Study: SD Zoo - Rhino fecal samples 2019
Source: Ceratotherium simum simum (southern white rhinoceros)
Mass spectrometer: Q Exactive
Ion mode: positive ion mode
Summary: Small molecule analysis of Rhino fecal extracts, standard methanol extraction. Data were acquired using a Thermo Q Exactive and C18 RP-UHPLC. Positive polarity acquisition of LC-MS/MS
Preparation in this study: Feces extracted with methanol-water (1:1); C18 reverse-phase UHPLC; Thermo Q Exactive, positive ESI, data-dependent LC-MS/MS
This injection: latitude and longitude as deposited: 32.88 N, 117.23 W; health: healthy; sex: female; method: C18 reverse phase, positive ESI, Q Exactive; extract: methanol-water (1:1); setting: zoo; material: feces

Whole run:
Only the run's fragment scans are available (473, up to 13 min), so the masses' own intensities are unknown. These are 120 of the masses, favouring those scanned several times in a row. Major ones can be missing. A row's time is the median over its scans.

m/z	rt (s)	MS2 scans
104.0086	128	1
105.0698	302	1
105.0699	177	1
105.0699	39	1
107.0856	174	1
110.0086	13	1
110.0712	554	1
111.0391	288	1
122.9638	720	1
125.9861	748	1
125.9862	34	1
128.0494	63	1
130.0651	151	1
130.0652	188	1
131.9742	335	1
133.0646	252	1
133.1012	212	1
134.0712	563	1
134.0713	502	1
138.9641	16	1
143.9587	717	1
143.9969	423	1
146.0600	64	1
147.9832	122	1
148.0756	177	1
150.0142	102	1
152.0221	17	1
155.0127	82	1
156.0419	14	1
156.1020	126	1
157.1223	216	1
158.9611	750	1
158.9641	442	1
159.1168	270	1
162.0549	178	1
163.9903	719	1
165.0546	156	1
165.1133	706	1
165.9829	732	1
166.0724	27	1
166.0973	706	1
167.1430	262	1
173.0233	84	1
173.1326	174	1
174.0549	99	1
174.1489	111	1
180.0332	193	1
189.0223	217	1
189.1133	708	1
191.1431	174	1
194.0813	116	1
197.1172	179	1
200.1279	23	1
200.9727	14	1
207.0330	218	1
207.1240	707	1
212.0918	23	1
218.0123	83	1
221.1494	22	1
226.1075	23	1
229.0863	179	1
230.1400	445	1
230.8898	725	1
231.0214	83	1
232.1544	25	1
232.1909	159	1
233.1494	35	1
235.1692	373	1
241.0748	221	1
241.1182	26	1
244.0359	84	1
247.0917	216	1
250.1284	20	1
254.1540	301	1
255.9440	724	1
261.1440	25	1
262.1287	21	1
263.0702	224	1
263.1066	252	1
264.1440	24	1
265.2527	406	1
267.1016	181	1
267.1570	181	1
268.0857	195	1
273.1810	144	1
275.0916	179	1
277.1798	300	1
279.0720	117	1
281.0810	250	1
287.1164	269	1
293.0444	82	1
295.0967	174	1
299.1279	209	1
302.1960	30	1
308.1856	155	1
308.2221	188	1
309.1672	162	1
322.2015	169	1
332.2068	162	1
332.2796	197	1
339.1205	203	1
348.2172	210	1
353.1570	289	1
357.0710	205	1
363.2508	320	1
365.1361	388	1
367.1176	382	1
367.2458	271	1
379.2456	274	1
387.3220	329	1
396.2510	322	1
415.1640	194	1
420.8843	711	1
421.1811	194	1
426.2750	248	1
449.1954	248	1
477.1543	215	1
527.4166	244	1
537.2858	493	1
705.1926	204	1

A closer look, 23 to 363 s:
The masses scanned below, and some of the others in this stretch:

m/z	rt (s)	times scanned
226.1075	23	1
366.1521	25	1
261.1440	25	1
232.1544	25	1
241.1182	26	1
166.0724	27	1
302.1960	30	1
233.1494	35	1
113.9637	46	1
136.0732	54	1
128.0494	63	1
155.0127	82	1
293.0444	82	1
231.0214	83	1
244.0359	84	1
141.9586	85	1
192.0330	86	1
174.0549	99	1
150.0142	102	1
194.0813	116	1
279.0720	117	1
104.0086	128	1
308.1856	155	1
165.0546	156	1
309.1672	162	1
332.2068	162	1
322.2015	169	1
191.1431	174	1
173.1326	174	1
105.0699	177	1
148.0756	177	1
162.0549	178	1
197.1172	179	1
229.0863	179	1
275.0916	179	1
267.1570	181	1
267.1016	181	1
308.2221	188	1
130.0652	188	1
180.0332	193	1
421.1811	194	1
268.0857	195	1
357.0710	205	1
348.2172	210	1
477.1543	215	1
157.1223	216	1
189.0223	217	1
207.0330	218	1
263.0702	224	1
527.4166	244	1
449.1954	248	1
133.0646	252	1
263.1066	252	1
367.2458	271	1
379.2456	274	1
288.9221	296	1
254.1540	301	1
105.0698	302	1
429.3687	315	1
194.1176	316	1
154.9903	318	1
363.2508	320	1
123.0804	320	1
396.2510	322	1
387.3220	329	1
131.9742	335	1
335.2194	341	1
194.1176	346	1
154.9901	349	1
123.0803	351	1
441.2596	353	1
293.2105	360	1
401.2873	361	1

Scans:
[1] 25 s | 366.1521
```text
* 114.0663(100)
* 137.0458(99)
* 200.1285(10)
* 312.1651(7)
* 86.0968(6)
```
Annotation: Fragments with one fitting formula: 137.0458 C5H5N4O+, 114.0663 C4H8N3O+, 86.0968 C5H12N+. Candidate ion formulas, none certain: C14H20N7O5+, score 0.16. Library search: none.

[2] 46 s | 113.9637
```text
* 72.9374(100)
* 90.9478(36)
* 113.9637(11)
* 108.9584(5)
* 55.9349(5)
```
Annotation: Likely inorganic or metal-containing ion. Estimated probability 0.80.

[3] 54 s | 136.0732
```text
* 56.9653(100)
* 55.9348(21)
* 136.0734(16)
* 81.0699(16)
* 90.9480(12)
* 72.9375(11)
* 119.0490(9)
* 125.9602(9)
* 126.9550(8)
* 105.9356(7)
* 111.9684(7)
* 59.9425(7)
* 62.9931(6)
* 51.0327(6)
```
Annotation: Likely inorganic or metal-containing ion. Estimated probability 0.80.

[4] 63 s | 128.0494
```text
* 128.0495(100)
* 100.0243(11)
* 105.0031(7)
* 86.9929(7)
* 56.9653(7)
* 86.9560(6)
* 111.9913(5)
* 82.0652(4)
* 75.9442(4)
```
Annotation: Tentative composition C9H6N+. Another ion of the same compound would help confirm this.

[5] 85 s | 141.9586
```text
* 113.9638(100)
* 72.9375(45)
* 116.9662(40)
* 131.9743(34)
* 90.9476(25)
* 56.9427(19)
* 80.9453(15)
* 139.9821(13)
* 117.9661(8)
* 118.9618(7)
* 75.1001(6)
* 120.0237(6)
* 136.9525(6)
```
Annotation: Likely inorganic or metal-containing ion. Estimated probability 0.80.

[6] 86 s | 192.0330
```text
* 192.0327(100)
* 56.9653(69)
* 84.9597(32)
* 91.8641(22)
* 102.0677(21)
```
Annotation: Likely inorganic or metal-containing ion. Estimated probability 0.65.

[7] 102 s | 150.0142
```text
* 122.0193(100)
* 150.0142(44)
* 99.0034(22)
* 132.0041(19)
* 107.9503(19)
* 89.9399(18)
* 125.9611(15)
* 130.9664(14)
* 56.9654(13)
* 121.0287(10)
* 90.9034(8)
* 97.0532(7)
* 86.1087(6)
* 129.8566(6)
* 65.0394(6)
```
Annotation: Losses from the precursor: H2O to 132.0041, CO to 122.0193. Formula: undetermined. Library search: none.

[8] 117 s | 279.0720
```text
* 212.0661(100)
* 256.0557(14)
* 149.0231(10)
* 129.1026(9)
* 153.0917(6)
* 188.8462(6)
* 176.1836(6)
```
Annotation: Fragments with one fitting formula: 149.0231 C8H5O3+. Formula: undetermined. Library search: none.

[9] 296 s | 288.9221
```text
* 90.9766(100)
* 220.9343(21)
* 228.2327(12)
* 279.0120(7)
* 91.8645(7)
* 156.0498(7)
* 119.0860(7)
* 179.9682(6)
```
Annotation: Likely inorganic or metal-containing ion. Estimated probability 0.80.

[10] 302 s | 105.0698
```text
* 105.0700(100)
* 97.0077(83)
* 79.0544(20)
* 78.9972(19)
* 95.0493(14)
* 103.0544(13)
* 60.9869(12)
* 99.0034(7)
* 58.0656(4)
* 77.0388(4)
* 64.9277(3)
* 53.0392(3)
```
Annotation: Composition C8H9+; not identified further.

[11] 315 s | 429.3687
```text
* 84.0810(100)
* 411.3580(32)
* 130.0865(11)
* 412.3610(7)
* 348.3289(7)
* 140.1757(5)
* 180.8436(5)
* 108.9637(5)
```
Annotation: Tentatively 6-amino-2-(12-hydroxyoctadecanoylamino)hexanoic acid, CCCCCCC(O)CCCCCCCCCCC(=O)NC(CCCCN)C(=O)O or a related isomer (C24H48N2O4, [M+H]+). Estimated probability 0.52.
Possible structures for C24H48N2O4 [M+H]+ (probability): 6-amino-2-(12-hydroxyoctadecanoylamino)hexanoic acid, CCCCCCC(O)CCCCCCCCCCC(=O)NC(CCCCN)C(=O)O, p=25%; CCCCCCC(O)CCCCCCCCCCC(=O)NCCCCC(N)C(=O)O (in silico), p=3%; other, p=72%
Fragment ions: 411.3580 C24H47N2O3+; 130.0865 C6H12NO2+; 84.0810 C5H10N+

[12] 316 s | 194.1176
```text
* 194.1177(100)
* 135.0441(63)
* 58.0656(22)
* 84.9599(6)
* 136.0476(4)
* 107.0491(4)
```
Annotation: [M]+ of C11H16NO2; best candidate, uncertain: (4-carboxyphenyl)methyl-trimethylazanium, C[N+](C)(C)Cc1ccc(C(=O)O)cc1. Estimated probability 0.57.
Possible structures for C11H16NO2 [M]+ (probability): (4-carboxyphenyl)methyl-trimethylazanium, C[N+](C)(C)Cc1ccc(C(=O)O)cc1, p=57%; (3-carboxyphenyl)methyl-trimethylazanium, C[N+](C)(C)Cc1cccc(C(=O)O)c1, p=6%; other, p=37%
Fragment ions: 194.1177 C11H16NO2+ precursor; 135.0441 C8H7O2+; 107.0491 C7H7O+; 58.0656 C3H8N+

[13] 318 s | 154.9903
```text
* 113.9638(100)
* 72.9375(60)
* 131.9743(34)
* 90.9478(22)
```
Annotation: Likely inorganic or metal-containing ion. Estimated probability 0.80.

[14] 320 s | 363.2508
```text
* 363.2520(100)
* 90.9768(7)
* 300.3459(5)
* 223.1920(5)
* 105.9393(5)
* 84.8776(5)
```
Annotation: Composition C20H36NaO4+; not identified further. This scan alone may not settle the call.

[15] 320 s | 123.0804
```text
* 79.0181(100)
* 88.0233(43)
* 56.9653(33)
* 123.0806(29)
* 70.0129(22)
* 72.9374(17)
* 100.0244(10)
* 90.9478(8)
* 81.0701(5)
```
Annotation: Ion C8H11O+, likely [M+H]+ of C8H10O; structure open.

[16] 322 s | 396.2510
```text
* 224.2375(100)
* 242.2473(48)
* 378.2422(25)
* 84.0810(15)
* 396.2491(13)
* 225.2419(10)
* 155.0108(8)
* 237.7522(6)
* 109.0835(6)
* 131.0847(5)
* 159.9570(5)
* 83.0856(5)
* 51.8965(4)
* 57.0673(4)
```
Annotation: Ion C18H39NO6P+, likely [M+H]+ of C18H38NO6P; structure open. Estimated probability 0.80.
Fragment ions: 396.2491 C18H39NO6P+ precursor; 242.2473 C15H32NO+; 224.2375 C15H30N+; 155.0108 C3H8O5P+; 131.0847 C10H11+; 84.0810 C5H10N+; 83.0856 C6H11+

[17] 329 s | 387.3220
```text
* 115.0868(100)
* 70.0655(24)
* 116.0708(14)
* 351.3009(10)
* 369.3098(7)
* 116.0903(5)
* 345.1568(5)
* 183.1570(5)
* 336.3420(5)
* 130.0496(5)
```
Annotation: Tentatively 3-hydroxyhexadecanoyl ornithine, CCCCCCCCCCCCCC(O)CC(=O)NC(CCCN)C(=O)O or a related isomer (C21H42N2O4, [M+H]+). Estimated probability 0.56.
Fragment ions: 351.3009 C21H39N2O2+; 130.0496 C5H8NO3+; 116.0708 C5H10NO2+; 115.0868 C5H11N2O+; 70.0655 C4H8N+

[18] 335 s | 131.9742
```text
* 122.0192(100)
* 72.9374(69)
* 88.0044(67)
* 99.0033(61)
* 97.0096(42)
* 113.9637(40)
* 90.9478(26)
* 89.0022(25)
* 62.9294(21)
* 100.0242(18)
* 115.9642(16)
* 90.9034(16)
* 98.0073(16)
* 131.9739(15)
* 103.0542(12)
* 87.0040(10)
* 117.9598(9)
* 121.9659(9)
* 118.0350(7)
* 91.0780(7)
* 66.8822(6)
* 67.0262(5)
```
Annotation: Likely inorganic or metal-containing ion. Estimated probability 0.80.

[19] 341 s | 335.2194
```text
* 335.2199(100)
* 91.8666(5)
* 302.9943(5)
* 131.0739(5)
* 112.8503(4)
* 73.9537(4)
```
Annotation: Tentative composition C18H32NaO4+.

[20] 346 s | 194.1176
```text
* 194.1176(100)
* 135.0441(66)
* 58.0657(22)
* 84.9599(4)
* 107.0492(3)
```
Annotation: [M]+ of C11H16NO2; best candidate, uncertain: (4-carboxyphenyl)methyl-trimethylazanium, C[N+](C)(C)Cc1ccc(C(=O)O)cc1. Estimated probability 0.57.
Possible structures for C11H16NO2 [M]+ (probability): (4-carboxyphenyl)methyl-trimethylazanium, C[N+](C)(C)Cc1ccc(C(=O)O)cc1, p=57%; (3-carboxyphenyl)methyl-trimethylazanium, C[N+](C)(C)Cc1cccc(C(=O)O)c1, p=6%; other, p=37%
Fragment ions: 194.1176 C11H16NO2+ precursor; 135.0441 C8H7O2+; 107.0492 C7H7O+; 58.0657 C3H8N+

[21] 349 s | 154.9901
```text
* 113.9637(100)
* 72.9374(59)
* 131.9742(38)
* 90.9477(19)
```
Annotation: Likely inorganic or metal-containing ion. Estimated probability 0.80.

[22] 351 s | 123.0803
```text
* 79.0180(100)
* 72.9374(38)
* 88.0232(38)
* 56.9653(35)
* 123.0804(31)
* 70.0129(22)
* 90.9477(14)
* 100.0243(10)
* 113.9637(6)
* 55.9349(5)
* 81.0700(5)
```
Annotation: Ion C8H11O+, likely [M+H]+ of C8H10O; structure open. Some main peaks are unassigned, so the spectrum may be mixed.

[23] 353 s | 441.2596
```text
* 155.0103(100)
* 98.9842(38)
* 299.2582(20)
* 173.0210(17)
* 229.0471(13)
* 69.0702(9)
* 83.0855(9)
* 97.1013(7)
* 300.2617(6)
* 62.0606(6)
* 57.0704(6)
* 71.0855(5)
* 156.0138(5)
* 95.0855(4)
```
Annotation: Tentatively the lipid LPG O-14:1 (C20H41O8P, [M+H]+). Estimated probability 0.63.
Fragment ions: 299.2582 C18H35O3+; 229.0471 C6H14O7P+; 173.0210 C3H10O6P+; 155.0103 C3H8O5P+; 98.9842 H4O4P+; 97.1013 C7H13+; 95.0855 C7H11+; 83.0855 C6H11+; 71.0855 C5H11+; 69.0702 C5H9+; 57.0704 C4H9+

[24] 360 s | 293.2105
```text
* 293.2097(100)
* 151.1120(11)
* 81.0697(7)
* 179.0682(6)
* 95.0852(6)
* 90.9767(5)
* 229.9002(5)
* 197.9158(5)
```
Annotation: Composition C18H29O3+; not identified further. This scan alone may not settle the call. Estimated probability 0.96.
Possible structures for C18H28O3 [M+H]+ (probability): 3-[(E)-tetradec-1-enyl]furan-2,5-dione, CCCCCCCCCCCCC=CC1=CC(=O)OC1=O, p=12%; 1-(2,6-dihydroxyphenyl)dodecan-1-one, CCCCCCCCCCCC(=O)c1c(O)cccc1O, p=4%; other, p=84%
Fragment ions: 293.2097 C18H29O3+ precursor; 151.1120 C10H15O+; 95.0852 C7H11+; 81.0697 C6H9+

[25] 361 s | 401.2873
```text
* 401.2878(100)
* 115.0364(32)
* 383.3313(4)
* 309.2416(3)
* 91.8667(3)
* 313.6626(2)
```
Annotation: Ion C20H42NaO6+, likely [M+Na]+ of C20H42O6; structure open. Estimated probability 0.85.
Fragment ions: 401.2878 C20H42NaO6+ precursor; 309.2416 C19H33O3+; 115.0364 C3H8NaO3+

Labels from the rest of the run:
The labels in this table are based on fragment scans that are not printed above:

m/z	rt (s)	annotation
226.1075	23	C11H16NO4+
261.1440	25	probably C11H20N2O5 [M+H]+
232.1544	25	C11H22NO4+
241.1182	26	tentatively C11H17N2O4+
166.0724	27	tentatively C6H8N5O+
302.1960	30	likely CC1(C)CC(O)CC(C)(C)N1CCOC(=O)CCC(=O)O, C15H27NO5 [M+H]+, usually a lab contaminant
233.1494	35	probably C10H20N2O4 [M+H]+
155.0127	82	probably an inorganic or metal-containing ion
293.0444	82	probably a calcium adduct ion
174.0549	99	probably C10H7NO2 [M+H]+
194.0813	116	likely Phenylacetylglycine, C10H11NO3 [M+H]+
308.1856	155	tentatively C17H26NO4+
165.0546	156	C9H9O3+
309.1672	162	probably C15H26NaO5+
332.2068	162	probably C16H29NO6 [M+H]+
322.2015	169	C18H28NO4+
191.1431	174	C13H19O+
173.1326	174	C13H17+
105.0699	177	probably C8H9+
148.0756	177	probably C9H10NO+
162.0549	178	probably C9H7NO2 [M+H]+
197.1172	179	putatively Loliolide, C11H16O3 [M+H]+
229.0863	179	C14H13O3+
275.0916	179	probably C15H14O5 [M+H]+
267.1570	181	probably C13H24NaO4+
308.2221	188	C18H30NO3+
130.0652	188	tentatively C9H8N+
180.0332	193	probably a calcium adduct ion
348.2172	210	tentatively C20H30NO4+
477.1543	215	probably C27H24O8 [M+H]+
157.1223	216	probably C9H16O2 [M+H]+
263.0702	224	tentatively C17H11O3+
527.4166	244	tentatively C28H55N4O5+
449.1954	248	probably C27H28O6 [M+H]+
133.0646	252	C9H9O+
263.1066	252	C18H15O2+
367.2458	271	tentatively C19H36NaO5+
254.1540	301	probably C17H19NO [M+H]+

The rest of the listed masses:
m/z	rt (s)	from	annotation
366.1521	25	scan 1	no label
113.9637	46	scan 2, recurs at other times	probably an inorganic or metal-containing ion (perhaps background, or a peak's tail)
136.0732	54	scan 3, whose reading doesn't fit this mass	no label
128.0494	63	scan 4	tentatively C9H6N+
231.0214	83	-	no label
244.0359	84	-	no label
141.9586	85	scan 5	probably an inorganic or metal-containing ion
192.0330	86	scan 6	probably an inorganic or metal-containing ion
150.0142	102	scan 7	no label
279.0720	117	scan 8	no label
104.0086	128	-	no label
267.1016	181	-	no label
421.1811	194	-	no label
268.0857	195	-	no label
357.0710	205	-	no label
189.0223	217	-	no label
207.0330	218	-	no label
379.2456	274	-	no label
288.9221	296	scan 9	probably an inorganic or metal-containing ion
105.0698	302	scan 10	probably C8H9+
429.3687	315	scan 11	tentatively 6-amino-2-(12-hydroxyoctadecanoylamino)hexanoic acid or an isomer, C24H48N2O4 [M+H]+
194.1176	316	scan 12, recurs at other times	tentatively (4-carboxyphenyl)methyl-trimethylazanium, C11H16NO2 [M]+, usually a lab contaminant (perhaps background, or a peak's tail)
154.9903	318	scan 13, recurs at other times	probably an inorganic or metal-containing ion (perhaps background, or a peak's tail)
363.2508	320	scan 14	probably C20H36NaO4+
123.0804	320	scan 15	probably C8H10O [M+H]+
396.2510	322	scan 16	probably C18H38NO6P [M+H]+
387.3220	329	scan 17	tentatively 3-hydroxyhexadecanoyl ornithine or an isomer, C21H42N2O4 [M+H]+
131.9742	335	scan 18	probably an inorganic or metal-containing ion
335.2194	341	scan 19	tentatively C18H32NaO4+
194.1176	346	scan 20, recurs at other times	tentatively (4-carboxyphenyl)methyl-trimethylazanium, C11H16NO2 [M]+, usually a lab contaminant (perhaps background, or a peak's tail)
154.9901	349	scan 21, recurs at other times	probably an inorganic or metal-containing ion (perhaps background, or a peak's tail)
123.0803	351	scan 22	probably C8H10O [M+H]+ (the spectrum may be mixed)
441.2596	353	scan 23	tentatively LPG O-14:1, C20H41O8P [M+H]+
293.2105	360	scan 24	probably C18H29O3+
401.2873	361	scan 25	probably C20H42O6 [M+Na]+